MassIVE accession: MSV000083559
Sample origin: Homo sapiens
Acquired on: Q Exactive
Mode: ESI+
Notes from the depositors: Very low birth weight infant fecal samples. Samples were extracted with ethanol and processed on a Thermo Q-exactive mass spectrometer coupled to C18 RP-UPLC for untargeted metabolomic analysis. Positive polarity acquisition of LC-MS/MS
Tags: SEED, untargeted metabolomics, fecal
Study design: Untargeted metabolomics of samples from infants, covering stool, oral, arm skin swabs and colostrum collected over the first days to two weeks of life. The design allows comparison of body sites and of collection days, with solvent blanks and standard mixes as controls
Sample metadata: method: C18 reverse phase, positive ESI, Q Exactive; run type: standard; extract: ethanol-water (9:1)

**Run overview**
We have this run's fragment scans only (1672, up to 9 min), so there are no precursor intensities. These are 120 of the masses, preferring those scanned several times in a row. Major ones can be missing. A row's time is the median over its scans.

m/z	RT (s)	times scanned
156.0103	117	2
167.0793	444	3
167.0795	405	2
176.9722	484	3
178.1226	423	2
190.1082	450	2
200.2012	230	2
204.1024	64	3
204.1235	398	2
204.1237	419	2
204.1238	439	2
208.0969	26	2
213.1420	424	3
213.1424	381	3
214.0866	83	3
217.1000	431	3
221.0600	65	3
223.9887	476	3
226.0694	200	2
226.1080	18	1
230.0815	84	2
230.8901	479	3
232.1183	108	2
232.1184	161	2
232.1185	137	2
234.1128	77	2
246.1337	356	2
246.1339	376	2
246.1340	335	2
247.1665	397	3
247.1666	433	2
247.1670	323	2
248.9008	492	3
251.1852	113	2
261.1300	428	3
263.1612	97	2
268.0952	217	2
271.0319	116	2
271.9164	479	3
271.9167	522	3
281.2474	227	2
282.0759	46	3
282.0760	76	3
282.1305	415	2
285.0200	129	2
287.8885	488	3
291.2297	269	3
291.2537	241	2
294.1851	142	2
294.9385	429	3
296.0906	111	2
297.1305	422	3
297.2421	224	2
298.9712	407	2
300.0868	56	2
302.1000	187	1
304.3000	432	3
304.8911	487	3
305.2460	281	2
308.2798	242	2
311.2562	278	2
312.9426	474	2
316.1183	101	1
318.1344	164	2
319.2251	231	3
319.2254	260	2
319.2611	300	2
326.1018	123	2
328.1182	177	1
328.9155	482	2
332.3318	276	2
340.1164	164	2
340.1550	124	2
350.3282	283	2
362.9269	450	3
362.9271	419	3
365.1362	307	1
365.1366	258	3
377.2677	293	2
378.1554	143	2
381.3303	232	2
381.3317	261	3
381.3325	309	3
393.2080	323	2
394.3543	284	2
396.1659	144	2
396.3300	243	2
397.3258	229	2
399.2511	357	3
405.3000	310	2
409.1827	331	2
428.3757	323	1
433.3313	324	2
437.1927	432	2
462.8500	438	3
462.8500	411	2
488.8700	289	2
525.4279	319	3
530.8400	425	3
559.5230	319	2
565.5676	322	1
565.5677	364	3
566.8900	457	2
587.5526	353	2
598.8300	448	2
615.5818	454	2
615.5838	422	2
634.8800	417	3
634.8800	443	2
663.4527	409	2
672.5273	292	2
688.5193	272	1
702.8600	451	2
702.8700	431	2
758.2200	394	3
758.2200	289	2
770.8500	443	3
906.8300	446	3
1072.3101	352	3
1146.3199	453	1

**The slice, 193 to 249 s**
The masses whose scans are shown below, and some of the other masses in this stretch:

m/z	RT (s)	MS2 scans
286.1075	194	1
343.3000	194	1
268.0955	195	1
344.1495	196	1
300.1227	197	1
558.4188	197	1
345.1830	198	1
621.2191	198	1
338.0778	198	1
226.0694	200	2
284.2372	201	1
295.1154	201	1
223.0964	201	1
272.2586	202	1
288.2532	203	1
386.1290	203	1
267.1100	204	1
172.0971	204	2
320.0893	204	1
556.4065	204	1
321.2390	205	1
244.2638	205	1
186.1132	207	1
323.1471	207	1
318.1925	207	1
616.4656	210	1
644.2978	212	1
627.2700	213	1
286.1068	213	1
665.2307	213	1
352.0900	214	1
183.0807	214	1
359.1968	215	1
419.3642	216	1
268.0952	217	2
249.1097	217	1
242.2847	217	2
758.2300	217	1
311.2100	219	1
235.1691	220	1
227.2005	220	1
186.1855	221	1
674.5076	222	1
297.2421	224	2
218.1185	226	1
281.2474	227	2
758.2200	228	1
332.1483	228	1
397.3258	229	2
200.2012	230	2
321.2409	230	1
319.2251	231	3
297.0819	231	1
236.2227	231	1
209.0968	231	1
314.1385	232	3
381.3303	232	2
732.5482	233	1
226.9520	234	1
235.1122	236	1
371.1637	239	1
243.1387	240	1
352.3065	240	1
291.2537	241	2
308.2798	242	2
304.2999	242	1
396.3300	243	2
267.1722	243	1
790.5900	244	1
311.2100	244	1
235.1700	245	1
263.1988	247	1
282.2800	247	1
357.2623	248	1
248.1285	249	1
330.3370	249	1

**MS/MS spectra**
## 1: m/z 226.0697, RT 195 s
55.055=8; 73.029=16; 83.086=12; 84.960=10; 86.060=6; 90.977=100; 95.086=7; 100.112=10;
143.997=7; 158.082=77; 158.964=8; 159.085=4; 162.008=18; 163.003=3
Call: By mass alone: 95.086 C7H11+, 86.060 C4H8NO+, 83.086 C6H11+, 73.029 C3H5O2+, 55.055 C4H7+. No formula scored well. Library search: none.

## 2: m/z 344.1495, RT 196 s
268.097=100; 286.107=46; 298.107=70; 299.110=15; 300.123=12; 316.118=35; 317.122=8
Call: Likely formula C19H21NO5 ([M+H]+, ion C19H22NO5+). (p = 0.85).
Annotated peaks: 316.118 = C17H18NO5+ (C2H4 lost); 300.123 = C17H18NO4+ (C2H4O lost); 298.107 = C17H16NO4+ (C2H6O lost); 286.107 = C16H16NO4+ (C3H6O lost); 268.097 = C16H14NO3+ (C3H8O2 lost)

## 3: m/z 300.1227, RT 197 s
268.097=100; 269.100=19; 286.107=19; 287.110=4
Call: Likely formula C17H17NO4 ([M+H]+, ion C17H18NO4+). (p = 0.99). Likely class: Coumarins and derivatives.
Chance of each structure for C17H17NO4 [M+H]+: COC(=O)c1cc2cc3c4c(c2oc1=O)CCCN4CCC3 (in silico), p=0.20; other, p=0.80
Annotated peaks: 286.107 = C16H16NO4+ (CH2 lost); 268.097 = C16H14NO3+ (CH4O lost)

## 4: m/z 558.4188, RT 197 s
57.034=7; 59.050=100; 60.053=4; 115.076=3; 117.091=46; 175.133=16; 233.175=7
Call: PPG (9), CC(O)COC(C)COC(C)COC(C)COC(C)COC(C)COC(C)COC(C)COC(C)CO; C27H56O10, [M+NH4]+. No standard was run. (p = 0.97). Likely class: Organooxygen compounds.
Chance of each structure for C27H56O10 [M+NH4]+: PPG (9), CC(O)COC(C)COC(C)COC(C)COC(C)COC(C)COC(C)COC(C)COC(C)CO, p=0.97; other, p=0.03
Annotated peaks: 233.175 = C12H25O4+; 175.133 = C9H19O3+; 117.091 = C6H13O2+; 59.050 = C3H7O+; 57.034 = C3H5O+

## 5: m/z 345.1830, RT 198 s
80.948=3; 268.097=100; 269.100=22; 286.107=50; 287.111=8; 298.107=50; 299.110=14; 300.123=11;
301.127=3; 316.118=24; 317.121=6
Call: Tentative composition C19H25N2O4+. A better scan would help confirm this. (p = 0.65).
Chance of each structure for C19H21NO4 [M+NH4]+: CCCOC(=O)c1cccc(N2C(=O)C3C4CCC(C4)C3C2=O)c1, p=0.08; CC(C)OC(=O)c1cccc(N2C(=O)C3C4CCC(C4)C3C2=O)c1, p=0.05; CC(C)OC(=O)c1cc2cc3c4c(c2oc1=O)CCCN4CCC3, p=0.03; other, p=0.84
Annotated peaks: 300.123 = C17H18NO4+ (C2H7N lost); 286.107 = C16H16NO4+ (C3H9N lost); 268.097 = C16H14NO3+

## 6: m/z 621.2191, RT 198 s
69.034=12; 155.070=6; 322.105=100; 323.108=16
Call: Comes out with scan 3, and the two masses fit one molecule, C17H17NO4, as [M+H]+ there and [2M+Na]+ here. The ion is then C34H34N2NaO8+.
Annotated peaks: 322.105 = C17H17NNaO4+; 155.070 = C8H11O3+; 69.034 = C4H5O+

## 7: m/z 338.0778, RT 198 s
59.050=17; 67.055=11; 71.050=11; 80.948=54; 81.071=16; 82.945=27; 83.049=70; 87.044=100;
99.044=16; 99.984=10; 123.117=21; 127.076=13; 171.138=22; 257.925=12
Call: Elutes with scan 3, and together they fit one molecule, C17H17NO4, as [M+H]+ there and [M+K]+ here. Without that clue: By mass alone: 127.076 C7H11O2+, 123.117 C9H15+, 87.044 C4H7O2+, 81.071 C6H9+, 71.050 C4H7O+, 67.055 C5H7+, 59.050 C3H7O+. No formula scored well. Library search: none.

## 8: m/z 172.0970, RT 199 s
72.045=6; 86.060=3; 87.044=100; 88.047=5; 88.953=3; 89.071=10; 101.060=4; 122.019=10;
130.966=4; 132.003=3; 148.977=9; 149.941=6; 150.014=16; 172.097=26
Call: Tentative composition C8H14NO3+. (p = 0.72).
Annotated peaks: 172.097 = C8H14NO3+ precursor; 101.060 = C5H9O2+ (C3H5NO lost); 87.044 = C4H7O2+ (C4H7NO lost); 72.045 = C3H6NO+ (C5H8O2 lost)

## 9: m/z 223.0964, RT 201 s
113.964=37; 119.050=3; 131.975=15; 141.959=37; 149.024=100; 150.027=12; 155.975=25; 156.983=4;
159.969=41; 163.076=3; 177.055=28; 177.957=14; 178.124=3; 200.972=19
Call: Diethyl phthalate, CCOC(=O)c1ccccc1C(=O)OCC; C12H14O4, [M+H]+. No standard was run. Much of the strong signal is not assigned to this ion.

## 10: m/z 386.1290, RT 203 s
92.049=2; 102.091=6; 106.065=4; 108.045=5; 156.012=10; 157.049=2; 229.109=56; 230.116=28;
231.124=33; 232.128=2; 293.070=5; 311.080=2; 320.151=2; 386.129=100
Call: Level 3: related to the [M+H]+ ion of Sulfapyrazole, Cc1cc(NS(=O)(=O)c2ccc(N)cc2)n(-c2ccccc2)n1, with +C2H3NO (+57.0215 Da). Formula C18H19N5O3S, [M+H]+. The scaffold is a hypothesis.
Annotated peaks: 386.129 = C18H20N5O3S+ precursor; 293.070 = C12H13N4O3S+ (C6H7N lost); 231.124 = C12H15N4O+ (C6H5NO2S lost); 230.116 = C12H14N4O+•; 229.109 = C12H13N4O+ (C6H7NO2S lost); 156.012 = C6H6NO2S+; 108.045 = C6H6NO+; 106.065 = C7H8N+; 92.049 = C6H6N+

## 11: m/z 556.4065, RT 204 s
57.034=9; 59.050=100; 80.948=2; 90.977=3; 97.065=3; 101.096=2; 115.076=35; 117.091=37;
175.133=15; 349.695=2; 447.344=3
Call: Likely formula C27H54O10 ([M+NH4]+, ion C27H58NO10+). (p = 0.95). Likely class: Organooxygen compounds.
Chance of each structure for C27H54O10 [M+NH4]+: CC(O)COC(C)COC(C)COC(C)COC(C)COC(C)COC(C)COC(C)COCC1CO1 (in silico), p=0.11; CC(CO)OCC(C)OCC(C)OCC(C)OCC(C)OCC(C)OCC(C)OCC(C)OCC1CO1 (in silico), p=0.03; other, p=0.86
Annotated peaks: 175.133 = C9H19O3+; 117.091 = C6H13O2+; 115.076 = C6H11O2+; 59.050 = C3H7O+; 57.034 = C3H5O+

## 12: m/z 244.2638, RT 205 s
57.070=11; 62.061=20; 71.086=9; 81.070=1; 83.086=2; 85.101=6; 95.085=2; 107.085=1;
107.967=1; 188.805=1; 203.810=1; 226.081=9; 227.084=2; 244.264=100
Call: Likely formula C15H33NO ([M+H]+, ion C15H34NO+). (p = 0.95).
Chance of each structure for C15H33NO [M+H]+: 2-(tridecan-2-ylamino)ethanol, CCCCCCCCCCCC(C)NCCO, p=0.15; other, p=0.85
Annotated peaks: 244.264 = C15H34NO+ precursor; 95.085 = C7H11+; 85.101 = C6H13+ (C9H21NO lost); 83.086 = C6H11+; 81.070 = C6H9+; 71.086 = C5H11+ (C10H23NO lost); 62.061 = C2H8NO+ (C13H26 lost); 57.070 = C4H9+ (C11H25NO lost)

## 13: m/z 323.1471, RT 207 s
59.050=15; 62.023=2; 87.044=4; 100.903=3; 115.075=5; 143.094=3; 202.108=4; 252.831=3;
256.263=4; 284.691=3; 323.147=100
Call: Likely formula C15H24O6 ([M+Na]+, ion C15H24NaO6+). Another ion of the same compound would help confirm this. (p = 0.91).
Annotated peaks: 323.147 = C15H24NaO6+ precursor; 115.075 = C6H11O2+; 87.044 = C4H7O2+; 59.050 = C3H7O+

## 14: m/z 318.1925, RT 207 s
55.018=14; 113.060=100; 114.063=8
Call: Likely formula C15H24O6 ([M+NH4]+, ion C15H28NO6+). (p = 0.97).
Chance of each structure for C15H24O6 [M+NH4]+: 2-[2-(2-prop-2-enoyloxypropoxy)propoxy]propyl prop-2-enoate, C=CC(=O)OCC(C)OCC(C)OCC(C)OC(=O)C=C, p=0.23; C=CC(=O)OCC(C)OCC(C)OC(C)COC(=O)C=C, p=0.13; C=CC(=O)OC(C)COCC(C)OCC(C)OC(=O)C=C, p=0.08; C=CC(=O)OCC(C)OC(C)COCC(C)OC(=O)C=C, p=0.03; 3-[3-(3-prop-2-enoyloxypropoxy)propoxy]propyl prop-2-enoate, C=CC(=O)OCCCOCCCOCCCOC(=O)C=C, p=0.03; other, p=0.50
Annotated peaks: 113.060 = C6H9O2+; 55.018 = C3H3O+

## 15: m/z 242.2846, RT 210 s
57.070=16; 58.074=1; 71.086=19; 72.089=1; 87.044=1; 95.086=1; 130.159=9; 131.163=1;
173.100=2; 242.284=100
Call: Ion formula C16H36N+; adduct and structure open. (p = 1.00). Likely class: Organonitrogen compounds.
Annotated peaks: 242.284 = C16H36N+ precursor; 130.159 = C8H20N+ (C8H16 lost); 71.086 = C5H11+ (C11H25N lost); 57.070 = C4H9+ (C12H27N lost)

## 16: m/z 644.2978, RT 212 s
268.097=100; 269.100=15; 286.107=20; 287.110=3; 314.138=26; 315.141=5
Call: Likely Coumarin 314, CCOC(=O)c1cc2cc3c4c(c2oc1=O)CCCN4CCC3 (C18H19NO4, [2M+NH4]+). (p = 0.83). Likely class: Coumarins and derivatives. Another ion of the same compound would help confirm this.
Annotated peaks: 314.138 = C18H20NO4+; 286.107 = C16H16NO4+ (piece *OC(=O)c1cc2cc3c4c(c2oc1=O)CCCN4CCC3); 268.097 = C16H14NO3+ (piece *C(=O)c1cc2cc3c4c(c2oc1=O)CCCN4CCC3)

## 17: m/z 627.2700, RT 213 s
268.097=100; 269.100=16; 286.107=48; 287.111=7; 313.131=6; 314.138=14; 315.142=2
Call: Elutes with scan 16, and together they fit one molecule, C18H19NO4, as [2M+NH4]+ there and [2M+H]+ here. So this ion is probably C36H39N2O8+.
Annotated peaks: 314.138 = C18H20NO4+; 286.107 = C16H16NO4+; 268.097 = C16H14NO3+

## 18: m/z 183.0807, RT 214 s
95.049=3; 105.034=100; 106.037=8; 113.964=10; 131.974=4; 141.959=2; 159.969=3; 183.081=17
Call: Benzophenone, O=C(c1ccccc1)c1ccccc1; C13H10O, [M+H]+. No standard was run. (p = 0.94). Likely class: Benzene and substituted derivatives.
Chance of each structure for C13H10O [M+H]+: Benzophenone, O=C(c1ccccc1)c1ccccc1, p=0.94; other, p=0.06
Annotated peaks: 183.081 = C13H11O+ precursor; 105.034 = C7H5O+ benzoyl

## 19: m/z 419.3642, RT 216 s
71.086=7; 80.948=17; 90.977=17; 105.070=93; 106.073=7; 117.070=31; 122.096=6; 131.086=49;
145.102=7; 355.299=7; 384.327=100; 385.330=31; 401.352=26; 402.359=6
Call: Ion formula C26H47N2O2+; adduct and structure open. (p = 0.99).
Annotated peaks: 401.352 = C26H45N2O+ (H2O lost); 384.327 = C26H42NO+ (H2O + NH3 lost); 355.299 = C25H39O+; 145.102 = C11H13+; 131.086 = C10H11+; 122.096 = C8H12N+; 117.070 = C9H9+; 105.070 = C8H9+; 71.086 = C5H11+

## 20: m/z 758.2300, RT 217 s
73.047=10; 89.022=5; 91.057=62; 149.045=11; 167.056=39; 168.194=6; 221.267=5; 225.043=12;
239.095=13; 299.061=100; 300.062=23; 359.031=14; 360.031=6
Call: Reads as siloxane background ion. (p = 0.95)

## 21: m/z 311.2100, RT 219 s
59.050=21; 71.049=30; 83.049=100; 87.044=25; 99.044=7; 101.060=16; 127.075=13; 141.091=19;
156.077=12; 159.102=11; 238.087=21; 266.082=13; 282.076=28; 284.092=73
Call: By mass alone: 87.044 C4H7O2+, 59.050 C3H7O+. No formula scored well. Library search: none.

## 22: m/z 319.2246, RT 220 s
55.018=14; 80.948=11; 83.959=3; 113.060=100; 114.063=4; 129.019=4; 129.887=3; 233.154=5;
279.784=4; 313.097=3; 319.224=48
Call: Ion formula C18H32NaO3+; adduct and structure open. Another ion of the same compound would help confirm this. (p = 0.95).
Annotated peaks: 319.224 = C18H32NaO3+ precursor; 113.060 = C6H9O2+; 55.018 = C3H3O+

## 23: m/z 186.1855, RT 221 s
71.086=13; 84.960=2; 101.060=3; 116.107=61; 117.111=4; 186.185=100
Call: Likely formula C11H23NO ([M+H]+, ion C11H24NO+). (p = 0.97).
Chance of each structure for C11H23NO [M+H]+: CCC(C)CNC(=O)C(C)C(C)C (in silico), p=0.12; N-[(2S)-2-methylbutyl]hexanamide, CCCCCC(=O)NCC(C)CC, p=0.08; 3-methyl-N-(2-methylbutyl)pentanamide, CCC(C)CNC(=O)CC(C)CC, p=0.08; N-pentylhexanamide, CCCCCNC(=O)CCCCC, p=0.07; other, p=0.65
Annotated peaks: 186.185 = C11H24NO+ precursor; 116.107 = C6H14NO+ (C5H10 lost); 71.086 = C5H11+ (C6H13NO lost)

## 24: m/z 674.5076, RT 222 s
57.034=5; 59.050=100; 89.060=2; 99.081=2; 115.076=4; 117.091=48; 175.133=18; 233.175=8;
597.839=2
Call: PPG (11), CC(O)COC(C)COC(C)COC(C)COC(C)COC(C)COC(C)COC(C)COC(C)COC(C)COC(C)CO; C33H68O12, [M+NH4]+. No standard was run. (p = 0.94). Likely class: Organooxygen compounds.
Chance of each structure for C33H68O12 [M+NH4]+: PPG (11), CC(O)COC(C)COC(C)COC(C)COC(C)COC(C)COC(C)COC(C)COC(C)COC(C)COC(C)CO, p=0.94; other, p=0.06
Annotated peaks: 233.175 = C12H25O4+; 175.133 = C9H19O3+; 117.091 = C6H13O2+; 59.050 = C3H7O+; 57.034 = C3H5O+

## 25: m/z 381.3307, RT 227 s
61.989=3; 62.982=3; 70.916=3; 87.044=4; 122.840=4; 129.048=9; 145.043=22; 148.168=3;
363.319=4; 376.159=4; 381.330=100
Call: Losses from the precursor: H2O to 363.319. By mass alone: 87.044 C4H7O2+. No formula scored well. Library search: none.

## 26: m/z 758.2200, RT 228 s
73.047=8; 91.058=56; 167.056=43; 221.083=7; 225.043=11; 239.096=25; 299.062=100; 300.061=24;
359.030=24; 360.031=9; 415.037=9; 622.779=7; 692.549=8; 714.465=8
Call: Reads as siloxane background ion. (p = 0.95)

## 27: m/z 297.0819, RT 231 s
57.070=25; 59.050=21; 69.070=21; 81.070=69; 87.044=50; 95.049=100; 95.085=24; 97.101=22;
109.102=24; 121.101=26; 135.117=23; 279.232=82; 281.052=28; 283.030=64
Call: By mass alone: 95.085 C7H11+, 87.044 C4H7O2+, 81.070 C6H9+, 69.070 C5H9+, 59.050 C3H7O+, 57.070 C4H9+. No formula scored well. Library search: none.

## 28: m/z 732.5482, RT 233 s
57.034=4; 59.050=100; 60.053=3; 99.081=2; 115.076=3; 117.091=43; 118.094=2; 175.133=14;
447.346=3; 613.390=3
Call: PPG (12), CC(O)COC(C)COC(C)COC(C)COC(C)COC(C)COC(C)COC(C)COC(C)COC(C)COC(C)COC(C)CO; C36H74O13, [M+NH4]+. No standard was run. (p = 0.95). Likely class: Organooxygen compounds.
Chance of each structure for C36H74O13 [M+NH4]+: PPG (12), CC(O)COC(C)COC(C)COC(C)COC(C)COC(C)COC(C)COC(C)COC(C)COC(C)COC(C)COC(C)CO, p=0.95; other, p=0.05
Annotated peaks: 175.133 = C9H19O3+; 117.091 = C6H13O2+; 59.050 = C3H7O+

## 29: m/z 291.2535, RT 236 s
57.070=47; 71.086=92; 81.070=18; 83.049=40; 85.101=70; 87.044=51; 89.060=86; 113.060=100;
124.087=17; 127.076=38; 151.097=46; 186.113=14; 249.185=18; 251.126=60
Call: Likely formula C16H34O4 ([M+H]+, ion C16H35O4+). (p = 0.94). Likely class: Organooxygen compounds.
Chance of each structure for C16H34O4 [M+H]+: 2-[2-(2-decoxyethoxy)ethoxy]ethanol, CCCCCCCCCCOCCOCCOCCO, p=0.44; other, p=0.56
Annotated peaks: 151.097 = C6H15O4+ (C10H20 lost); 127.076 = C7H11O2+; 113.060 = C6H9O2+; 87.044 = C4H7O2+; 85.101 = C6H13+; 83.049 = C5H7O+; 81.070 = C6H9+; 71.086 = C5H11+; 57.070 = C4H9+

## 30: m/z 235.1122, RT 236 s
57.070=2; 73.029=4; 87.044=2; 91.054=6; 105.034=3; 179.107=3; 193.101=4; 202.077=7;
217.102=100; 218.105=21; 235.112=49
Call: Ion formula C17H15O+; adduct and structure open. (p = 1.00).
Annotated peaks: 235.112 = C17H15O+ precursor; 217.102 = C17H13+ (H2O lost); 193.101 = C15H13+ (C2H2O lost); 91.054 = C7H7+ (C10H8O lost)

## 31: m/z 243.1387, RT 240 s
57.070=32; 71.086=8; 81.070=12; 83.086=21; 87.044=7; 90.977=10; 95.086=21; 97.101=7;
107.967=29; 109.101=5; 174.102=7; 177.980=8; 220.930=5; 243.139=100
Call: Tentative composition C16H19O2+. Possibly formed in the source. (p = 0.50).
Annotated peaks: 243.139 = C16H19O2+ precursor; 109.101 = C8H13+ (C8H6O2 lost); 97.101 = C7H13+ (C9H6O2 lost); 95.086 = C7H11+ (C9H8O2 lost); 87.044 = C4H7O2+ (C12H12 lost); 83.086 = C6H11+ (C10H8O2 lost); 81.070 = C6H9+ (C10H10O2 lost); 71.086 = C5H11+ (C11H8O2 lost); 57.070 = C4H9+ (C12H10O2 lost)

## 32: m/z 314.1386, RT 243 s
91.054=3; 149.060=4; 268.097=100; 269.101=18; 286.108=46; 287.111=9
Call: Coumarin 314, CCOC(=O)c1cc2cc3c4c(c2oc1=O)CCCN4CCC3; C18H19NO4, [M+H]+. No standard was run. (p = 0.95). Likely class: Coumarins and derivatives.
Chance of each structure for C18H19NO4 [M+H]+: Coumarin 314, CCOC(=O)c1cc2cc3c4c(c2oc1=O)CCCN4CCC3, p=0.95; other, p=0.05
Annotated peaks: 286.108 = C16H16NO4+ (C2H4 lost); 268.097 = C16H14NO3+ (C2H6O lost)

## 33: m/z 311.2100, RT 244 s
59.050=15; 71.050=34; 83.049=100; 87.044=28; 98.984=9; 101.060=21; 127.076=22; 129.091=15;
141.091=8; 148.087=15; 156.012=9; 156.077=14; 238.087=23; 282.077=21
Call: By mass alone: 87.044 C4H7O2+, 71.050 C4H7O+, 59.050 C3H7O+. No formula scored well. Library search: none.

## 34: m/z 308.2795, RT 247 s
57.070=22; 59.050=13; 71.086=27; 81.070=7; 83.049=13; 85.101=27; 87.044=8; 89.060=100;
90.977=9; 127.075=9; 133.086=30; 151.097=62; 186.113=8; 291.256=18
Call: Comes out with scan 29, and together they fit one molecule, C16H34O4, as [M+H]+ there and [M+NH4]+ here. That would make the ion C16H38NO4+.
Chance of each structure for C16H34O4 [M+NH4]+: 2-[2-(2-decoxyethoxy)ethoxy]ethanol, CCCCCCCCCCOCCOCCOCCO, p=0.49; 2-[2-[2-(8-methylnonoxy)ethoxy]ethoxy]ethanol, CC(C)CCCCCCCOCCOCCOCCO, p=0.14; 2-[2-[2-(3-methylnonoxy)ethoxy]ethoxy]ethanol, CCCCCCC(C)CCOCCOCCOCCO, p=0.06; 2-[2-[2-(7-methylnonoxy)ethoxy]ethoxy]ethanol, CCC(C)CCCCCCOCCOCCOCCO, p=0.04; other, p=0.27
Annotated peaks: 151.097 = C6H15O4+ (C10H23N lost); 127.075 = C7H11O2+; 87.044 = C4H7O2+; 85.101 = C6H13+; 83.049 = C5H7O+; 81.070 = C6H9+; 71.086 = C5H11+; 59.050 = C3H7O+; 57.070 = C4H9+

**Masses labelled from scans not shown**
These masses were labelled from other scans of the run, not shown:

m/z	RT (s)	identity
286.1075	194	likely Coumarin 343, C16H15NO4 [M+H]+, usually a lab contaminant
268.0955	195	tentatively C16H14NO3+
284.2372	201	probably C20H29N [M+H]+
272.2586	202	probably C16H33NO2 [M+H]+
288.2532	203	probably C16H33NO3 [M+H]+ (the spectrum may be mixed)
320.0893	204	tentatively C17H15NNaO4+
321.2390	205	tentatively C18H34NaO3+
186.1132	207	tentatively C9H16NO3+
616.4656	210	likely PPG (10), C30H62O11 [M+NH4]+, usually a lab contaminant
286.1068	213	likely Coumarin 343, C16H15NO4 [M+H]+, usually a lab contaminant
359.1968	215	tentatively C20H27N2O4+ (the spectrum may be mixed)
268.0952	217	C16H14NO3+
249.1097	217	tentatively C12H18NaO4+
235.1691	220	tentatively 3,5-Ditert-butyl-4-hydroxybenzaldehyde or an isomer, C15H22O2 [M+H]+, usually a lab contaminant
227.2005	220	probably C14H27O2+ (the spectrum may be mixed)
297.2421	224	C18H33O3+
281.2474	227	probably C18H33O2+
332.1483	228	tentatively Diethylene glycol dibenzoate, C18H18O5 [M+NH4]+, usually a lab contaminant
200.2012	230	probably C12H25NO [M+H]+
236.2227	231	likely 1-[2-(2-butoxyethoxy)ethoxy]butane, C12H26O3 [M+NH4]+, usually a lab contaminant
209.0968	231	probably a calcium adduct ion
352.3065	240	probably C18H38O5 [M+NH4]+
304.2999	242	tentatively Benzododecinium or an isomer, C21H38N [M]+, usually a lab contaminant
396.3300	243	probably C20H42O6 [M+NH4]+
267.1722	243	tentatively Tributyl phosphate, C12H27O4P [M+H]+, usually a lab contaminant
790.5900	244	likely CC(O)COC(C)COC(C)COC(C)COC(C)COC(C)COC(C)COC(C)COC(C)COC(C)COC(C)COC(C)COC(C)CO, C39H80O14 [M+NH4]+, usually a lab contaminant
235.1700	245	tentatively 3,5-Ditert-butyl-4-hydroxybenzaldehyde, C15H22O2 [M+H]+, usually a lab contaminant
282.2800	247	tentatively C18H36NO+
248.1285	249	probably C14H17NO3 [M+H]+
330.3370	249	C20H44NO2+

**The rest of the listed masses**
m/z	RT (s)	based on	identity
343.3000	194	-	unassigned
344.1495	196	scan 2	probably C19H21NO5 [M+H]+
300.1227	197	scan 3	probably C17H17NO4 [M+H]+
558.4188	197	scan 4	PPG (9), C27H56O10 [M+NH4]+, usually a lab contaminant
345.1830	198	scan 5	tentatively C19H25N2O4+
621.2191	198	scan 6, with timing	probably [2M+Na]+ of the molecule that gives 300.1227 (C17H17NO4)
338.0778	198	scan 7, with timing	probably [M+K]+ of the molecule that gives 300.1227 (C17H17NO4)
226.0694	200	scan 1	unassigned
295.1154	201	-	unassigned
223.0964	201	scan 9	likely Diethyl phthalate, C12H14O4 [M+H]+ (the spectrum may be mixed), usually a lab contaminant
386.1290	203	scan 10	probably C18H19N5O3S [M+H]+
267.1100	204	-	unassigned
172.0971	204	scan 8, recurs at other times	tentatively C8H14NO3+ (perhaps background, or a peak's tail)
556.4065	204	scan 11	probably C27H54O10 [M+NH4]+
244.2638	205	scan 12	probably C15H33NO [M+H]+
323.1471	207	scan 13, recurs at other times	probably C15H24O6 [M+Na]+ (perhaps background, or a peak's tail)
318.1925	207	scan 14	probably C15H24O6 [M+NH4]+
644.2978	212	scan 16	likely Coumarin 314, C18H19NO4 [2M+NH4]+, usually a lab contaminant
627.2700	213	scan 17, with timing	probably [2M+H]+ of the molecule that gives 644.2978 (likely Coumarin 314), usually a lab contaminant
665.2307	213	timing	probably [2M+K]+ of the molecule that gives 644.2978 (likely Coumarin 314), usually a lab contaminant
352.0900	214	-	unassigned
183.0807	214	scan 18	Benzophenone, C13H10O [M+H]+, usually a lab contaminant
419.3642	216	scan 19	C26H47N2O2+
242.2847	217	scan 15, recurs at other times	C16H36N+ (perhaps background, or a peak's tail)
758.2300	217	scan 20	probably a siloxane background ion
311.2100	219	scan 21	unassigned
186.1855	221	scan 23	probably C11H23NO [M+H]+
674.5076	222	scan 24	PPG (11), C33H68O12 [M+NH4]+, usually a lab contaminant
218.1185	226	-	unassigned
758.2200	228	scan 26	probably a siloxane background ion
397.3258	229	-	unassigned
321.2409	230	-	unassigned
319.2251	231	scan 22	probably C18H32NaO3+
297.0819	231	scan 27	unassigned
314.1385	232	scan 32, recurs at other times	Coumarin 314, C18H19NO4 [M+H]+, usually a lab contaminant (perhaps background, or a peak's tail)
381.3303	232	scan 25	unassigned
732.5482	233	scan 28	PPG (12), C36H74O13 [M+NH4]+, usually a lab contaminant
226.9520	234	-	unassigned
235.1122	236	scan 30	C17H15O+
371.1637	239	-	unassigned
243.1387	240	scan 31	tentatively C16H19O2+
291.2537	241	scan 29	probably C16H34O4 [M+H]+
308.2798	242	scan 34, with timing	probably [M+NH4]+ of the molecule that gives 291.2537 (C16H34O4)
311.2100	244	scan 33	unassigned
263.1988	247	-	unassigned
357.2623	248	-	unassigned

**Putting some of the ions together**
- At 197 s, 3 masses probably come from one molecule, C17H17NO4: 300.1227 [M+H]+, 338.0778 [M+K]+ and 621.2191 [2M+Na]+.
- At 212 s, 3 masses probably come from one molecule, likely Coumarin 314 (C18H19NO4), usually a lab contaminant: 644.2978 [2M+NH4]+, 627.2700 [2M+H]+ and 665.2307 [2M+K]+.
- At 241 s, 2 masses probably come from one molecule, C16H34O4: 291.2537 [M+H]+ and 308.2798 [M+NH4]+.